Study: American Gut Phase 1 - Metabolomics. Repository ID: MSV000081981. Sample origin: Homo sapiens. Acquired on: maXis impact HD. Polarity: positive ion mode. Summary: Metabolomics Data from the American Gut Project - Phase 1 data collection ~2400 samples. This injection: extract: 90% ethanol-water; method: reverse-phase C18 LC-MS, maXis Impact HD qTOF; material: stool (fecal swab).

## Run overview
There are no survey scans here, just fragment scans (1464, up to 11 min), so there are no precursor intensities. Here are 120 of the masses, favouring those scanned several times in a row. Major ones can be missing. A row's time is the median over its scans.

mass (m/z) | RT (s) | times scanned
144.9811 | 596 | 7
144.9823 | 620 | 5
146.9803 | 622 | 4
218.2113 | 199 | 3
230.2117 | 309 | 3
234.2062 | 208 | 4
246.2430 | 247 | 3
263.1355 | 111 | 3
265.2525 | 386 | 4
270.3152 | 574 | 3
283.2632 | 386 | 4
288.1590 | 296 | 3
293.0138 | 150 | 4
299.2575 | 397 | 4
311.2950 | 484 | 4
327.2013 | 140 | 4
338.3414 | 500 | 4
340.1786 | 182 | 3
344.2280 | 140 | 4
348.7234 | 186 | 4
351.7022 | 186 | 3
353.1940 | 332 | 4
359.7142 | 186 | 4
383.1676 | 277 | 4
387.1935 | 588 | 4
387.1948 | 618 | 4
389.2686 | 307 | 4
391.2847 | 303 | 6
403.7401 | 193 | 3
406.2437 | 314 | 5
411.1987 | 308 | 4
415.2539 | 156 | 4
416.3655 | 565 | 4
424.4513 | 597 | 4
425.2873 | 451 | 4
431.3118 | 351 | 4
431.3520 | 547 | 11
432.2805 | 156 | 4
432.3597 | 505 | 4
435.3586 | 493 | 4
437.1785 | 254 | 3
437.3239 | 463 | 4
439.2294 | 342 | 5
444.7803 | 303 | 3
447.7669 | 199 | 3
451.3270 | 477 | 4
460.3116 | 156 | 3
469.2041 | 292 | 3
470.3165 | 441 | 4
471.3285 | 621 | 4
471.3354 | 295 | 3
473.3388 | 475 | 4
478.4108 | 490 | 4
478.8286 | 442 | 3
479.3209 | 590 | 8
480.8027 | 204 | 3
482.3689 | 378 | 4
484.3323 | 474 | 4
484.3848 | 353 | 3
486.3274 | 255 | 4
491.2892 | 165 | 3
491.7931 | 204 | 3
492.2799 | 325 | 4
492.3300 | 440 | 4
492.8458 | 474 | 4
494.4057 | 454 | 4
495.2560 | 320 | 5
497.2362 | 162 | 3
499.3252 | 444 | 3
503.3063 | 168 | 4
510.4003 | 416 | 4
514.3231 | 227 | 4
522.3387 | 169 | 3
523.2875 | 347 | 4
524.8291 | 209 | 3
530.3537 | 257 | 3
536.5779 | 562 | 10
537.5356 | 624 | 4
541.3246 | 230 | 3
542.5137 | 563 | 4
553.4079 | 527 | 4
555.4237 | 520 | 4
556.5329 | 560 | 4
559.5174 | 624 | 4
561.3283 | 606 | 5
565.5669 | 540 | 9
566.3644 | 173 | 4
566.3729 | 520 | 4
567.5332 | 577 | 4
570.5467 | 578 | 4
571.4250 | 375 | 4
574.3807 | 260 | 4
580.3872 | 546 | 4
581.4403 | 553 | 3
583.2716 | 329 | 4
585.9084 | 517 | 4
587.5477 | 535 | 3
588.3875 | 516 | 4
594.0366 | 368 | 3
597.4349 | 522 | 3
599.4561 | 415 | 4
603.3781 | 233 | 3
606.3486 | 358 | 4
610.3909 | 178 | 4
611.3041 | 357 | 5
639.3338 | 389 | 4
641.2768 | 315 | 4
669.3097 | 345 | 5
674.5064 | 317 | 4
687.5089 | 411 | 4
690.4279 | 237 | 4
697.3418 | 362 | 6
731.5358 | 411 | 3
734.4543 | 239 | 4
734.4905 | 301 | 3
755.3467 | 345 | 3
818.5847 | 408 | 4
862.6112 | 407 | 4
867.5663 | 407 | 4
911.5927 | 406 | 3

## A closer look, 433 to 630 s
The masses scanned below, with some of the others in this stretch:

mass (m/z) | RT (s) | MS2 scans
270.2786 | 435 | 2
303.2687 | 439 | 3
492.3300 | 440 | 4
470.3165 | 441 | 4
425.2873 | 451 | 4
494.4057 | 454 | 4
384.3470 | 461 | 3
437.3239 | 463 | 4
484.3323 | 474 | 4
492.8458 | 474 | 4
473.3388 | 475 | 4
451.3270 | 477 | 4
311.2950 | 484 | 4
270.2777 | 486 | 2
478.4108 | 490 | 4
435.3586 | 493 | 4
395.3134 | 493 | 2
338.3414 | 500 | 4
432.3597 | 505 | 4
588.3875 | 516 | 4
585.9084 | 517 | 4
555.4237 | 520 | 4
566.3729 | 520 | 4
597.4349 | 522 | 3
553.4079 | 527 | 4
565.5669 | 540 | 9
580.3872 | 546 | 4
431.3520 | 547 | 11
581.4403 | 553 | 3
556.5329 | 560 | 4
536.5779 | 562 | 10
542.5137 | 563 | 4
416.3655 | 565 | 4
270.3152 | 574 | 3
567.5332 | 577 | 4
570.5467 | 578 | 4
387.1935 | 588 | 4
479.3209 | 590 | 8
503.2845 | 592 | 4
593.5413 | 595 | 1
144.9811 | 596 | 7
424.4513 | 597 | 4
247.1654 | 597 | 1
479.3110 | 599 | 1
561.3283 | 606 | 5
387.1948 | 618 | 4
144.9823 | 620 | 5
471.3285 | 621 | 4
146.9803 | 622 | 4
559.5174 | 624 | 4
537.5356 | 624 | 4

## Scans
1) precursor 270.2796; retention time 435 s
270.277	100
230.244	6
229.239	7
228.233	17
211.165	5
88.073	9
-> Ion C17H36NO+, likely [M+H]+ of C17H35NO; structure open.
Fragment ions:
- 270.277 C17H36NO+ precursor
- 228.233 C14H30NO+ (loss of C3H6)
Candidates for C17H35NO [M+H]+, with the chance of each:
- 37% N-propyltetradecanamide, CCCCCCCCCCCCCC(=O)NCCC
- 63% other

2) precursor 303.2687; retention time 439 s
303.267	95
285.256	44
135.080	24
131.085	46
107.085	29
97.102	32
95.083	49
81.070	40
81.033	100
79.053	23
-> Ion formula C21H35O+; adduct and structure open.
Fragment ions:
- 303.267 C21H35O+ precursor
- 285.256 C21H33+ (loss of H2O)
- 135.080 C9H11O+
- 131.085 C10H11+
- 107.085 C8H11+
- 97.102 C7H13+
- 81.070 C6H9+
- 81.033 C5H5O+
- 79.053 C6H7+
Candidates for C21H34O [M+H]+, with the chance of each:
- 6% CC=C1CCC2C3CCC4CC(O)CCC4(C)C3CCC12C
- 6% CC1=CCC2C3CCC4CC(O)CCC4(C)C3CCC2(C)C1
- 5% CC=C1CC2C3CCC4CC(O)CCC4(C)C3CCC2(C)C1
- 83% other

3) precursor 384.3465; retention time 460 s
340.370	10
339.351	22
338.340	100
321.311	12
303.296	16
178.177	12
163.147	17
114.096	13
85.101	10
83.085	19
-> Ion formula C23H46NO3+; adduct and structure open.
Fragment ions:
- 338.340 C22H44NO+ (loss of CH2O2)
- 85.101 C6H13+
- 83.085 C6H11+

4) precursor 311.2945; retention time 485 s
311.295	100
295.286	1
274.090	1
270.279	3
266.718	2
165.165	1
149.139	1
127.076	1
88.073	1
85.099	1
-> Ion formula C20H39O2+; adduct and structure open. This scan alone may not settle the call.

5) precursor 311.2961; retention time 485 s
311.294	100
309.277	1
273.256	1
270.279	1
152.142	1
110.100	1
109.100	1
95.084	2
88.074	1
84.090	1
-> Ion formula C20H39O2+; adduct and structure open. This scan alone may not settle the call.

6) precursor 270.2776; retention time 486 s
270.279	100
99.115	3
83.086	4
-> Ion formula C17H36NO+; adduct and structure open. This scan alone may not settle the call.
Fragment ions:
- 270.279 C17H36NO+ precursor
- 83.086 C6H11+

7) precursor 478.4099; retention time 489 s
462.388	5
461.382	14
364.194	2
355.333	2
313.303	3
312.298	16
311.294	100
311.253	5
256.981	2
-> Ion formula C26H56NO6+; adduct and structure open. Much of the strong signal is not assigned to this ion.

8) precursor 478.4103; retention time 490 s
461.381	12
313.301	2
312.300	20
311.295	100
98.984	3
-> Ion formula C26H56NO6+; adduct and structure open. Much of the strong signal is not assigned to this ion.

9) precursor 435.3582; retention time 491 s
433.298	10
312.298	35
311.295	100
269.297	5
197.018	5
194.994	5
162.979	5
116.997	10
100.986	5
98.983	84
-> Ion formula C24H52O4P+; adduct and structure open. This scan alone may not settle the call.

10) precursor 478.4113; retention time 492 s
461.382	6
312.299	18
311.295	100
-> Ion formula C26H56NO6+; adduct and structure open. Much of the strong signal is not assigned to this ion.

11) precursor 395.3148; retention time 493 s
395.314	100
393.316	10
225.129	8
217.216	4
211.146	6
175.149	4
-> Tentative composition C24H43O4+. This scan alone may not settle the call.

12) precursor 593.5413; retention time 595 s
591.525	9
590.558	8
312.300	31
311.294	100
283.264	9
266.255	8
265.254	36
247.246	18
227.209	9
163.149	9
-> Not annotated.

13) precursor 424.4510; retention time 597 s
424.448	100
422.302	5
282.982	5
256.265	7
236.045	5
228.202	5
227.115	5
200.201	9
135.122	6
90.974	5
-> Tentative composition C28H58NO+.

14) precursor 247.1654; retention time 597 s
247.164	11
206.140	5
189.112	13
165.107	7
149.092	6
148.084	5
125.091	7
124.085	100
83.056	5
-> Ion formula C12H19N6+; adduct and structure open. This scan alone may not settle the call.

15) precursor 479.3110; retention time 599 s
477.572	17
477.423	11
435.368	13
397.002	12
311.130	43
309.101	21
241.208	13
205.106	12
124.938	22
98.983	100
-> Tentative composition C24H48O7P+. This scan alone may not settle the call.

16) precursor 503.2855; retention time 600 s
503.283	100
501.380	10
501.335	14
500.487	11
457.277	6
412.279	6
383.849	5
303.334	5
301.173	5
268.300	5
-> Neutral losses: CH2O2 to 457.277.

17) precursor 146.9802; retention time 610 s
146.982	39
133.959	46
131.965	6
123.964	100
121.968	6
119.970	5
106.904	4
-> Likely inorganic or metal-containing ion.

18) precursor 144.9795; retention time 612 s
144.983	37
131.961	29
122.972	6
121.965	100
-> Likely inorganic or metal-containing ion.

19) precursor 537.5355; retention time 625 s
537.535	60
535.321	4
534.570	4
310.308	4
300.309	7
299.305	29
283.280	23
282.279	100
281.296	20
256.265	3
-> [M+H]+ of C34H68N2O2; a weak lead is N-[2-(hexadecanoylamino)ethyl]hexadecanamide, CCCCCCCCCCCCCCCC(=O)NCCNC(=O)CCCCCCCCCCCCCCC or something close to it. This scan alone may not settle the call.
Fragment ions:
- 537.535 C34H69N2O2+ precursor
- 299.305 C18H39N2O+
- 282.279 C18H36NO+
- 281.296 C18H37N2+

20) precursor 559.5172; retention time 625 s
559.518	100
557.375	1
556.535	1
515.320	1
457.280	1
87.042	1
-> Elutes with scan 19, and together they fit one molecule, C34H68N2O2, as [M+H]+ there and [M+Na]+ here. So this ion is probably C34H68N2NaO2+.

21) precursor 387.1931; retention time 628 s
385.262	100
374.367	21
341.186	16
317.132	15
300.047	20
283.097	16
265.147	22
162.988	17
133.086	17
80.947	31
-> Neutral losses: CH2O2 to 341.186. Small ions: 133.086 C6H13O3+.

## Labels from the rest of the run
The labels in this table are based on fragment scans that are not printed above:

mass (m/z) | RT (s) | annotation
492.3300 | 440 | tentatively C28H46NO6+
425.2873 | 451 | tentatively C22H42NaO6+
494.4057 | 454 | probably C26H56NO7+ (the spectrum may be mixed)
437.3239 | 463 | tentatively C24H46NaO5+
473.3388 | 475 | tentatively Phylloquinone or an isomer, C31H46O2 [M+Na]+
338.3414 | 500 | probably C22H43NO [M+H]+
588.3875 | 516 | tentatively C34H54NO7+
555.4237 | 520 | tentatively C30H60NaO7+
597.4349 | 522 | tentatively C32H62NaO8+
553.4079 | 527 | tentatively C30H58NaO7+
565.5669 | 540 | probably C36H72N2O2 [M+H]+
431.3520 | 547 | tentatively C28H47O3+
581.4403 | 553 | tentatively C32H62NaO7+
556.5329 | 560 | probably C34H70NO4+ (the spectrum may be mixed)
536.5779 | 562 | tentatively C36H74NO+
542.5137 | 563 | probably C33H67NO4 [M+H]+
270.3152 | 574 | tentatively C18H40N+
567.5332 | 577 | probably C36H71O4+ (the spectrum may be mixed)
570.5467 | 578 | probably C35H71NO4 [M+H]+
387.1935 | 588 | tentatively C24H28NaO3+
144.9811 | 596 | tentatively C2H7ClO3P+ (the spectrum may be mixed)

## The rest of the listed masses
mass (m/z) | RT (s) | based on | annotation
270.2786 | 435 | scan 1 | probably C17H35NO [M+H]+
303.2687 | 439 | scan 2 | C21H35O+
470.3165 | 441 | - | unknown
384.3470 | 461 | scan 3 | C23H46NO3+
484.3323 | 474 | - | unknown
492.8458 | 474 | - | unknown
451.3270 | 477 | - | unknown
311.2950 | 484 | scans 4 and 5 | probably C20H39O2+
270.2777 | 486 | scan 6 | probably C17H36NO+
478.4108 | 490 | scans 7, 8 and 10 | probably C26H56NO6+ (the spectrum may be mixed)
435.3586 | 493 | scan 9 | probably C24H52O4P+
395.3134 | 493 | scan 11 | tentatively C24H43O4+
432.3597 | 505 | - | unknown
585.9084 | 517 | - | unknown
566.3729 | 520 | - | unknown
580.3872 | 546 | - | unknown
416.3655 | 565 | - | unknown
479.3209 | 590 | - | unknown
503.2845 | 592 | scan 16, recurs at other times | unknown (perhaps background, or a peak's tail)
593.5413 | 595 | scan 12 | unknown
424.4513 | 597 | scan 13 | tentatively C28H58NO+
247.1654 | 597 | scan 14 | probably C12H19N6+
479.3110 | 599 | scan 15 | tentatively C24H48O7P+
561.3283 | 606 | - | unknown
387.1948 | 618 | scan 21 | unknown
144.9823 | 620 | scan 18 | probably an inorganic or metal-containing ion
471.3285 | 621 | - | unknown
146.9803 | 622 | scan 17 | probably an inorganic or metal-containing ion
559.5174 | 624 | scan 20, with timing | probably [M+Na]+ of the molecule that gives 537.5356 (tentatively N-[2-(hexadecanoylamino)ethyl]hexadecanamide or an isomer), usually a lab contaminant
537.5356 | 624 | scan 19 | tentatively N-[2-(hexadecanoylamino)ethyl]hexadecanamide or an isomer, C34H68N2O2 [M+H]+, usually a lab contaminant

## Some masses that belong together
- At 624 s, 2 masses probably come from one molecule, tentatively N-[2-(hexadecanoylamino)ethyl]hexadecanamide or an isomer (C34H68N2O2), usually a lab contaminant: 537.5356 [M+H]+ and 559.5174 [M+Na]+.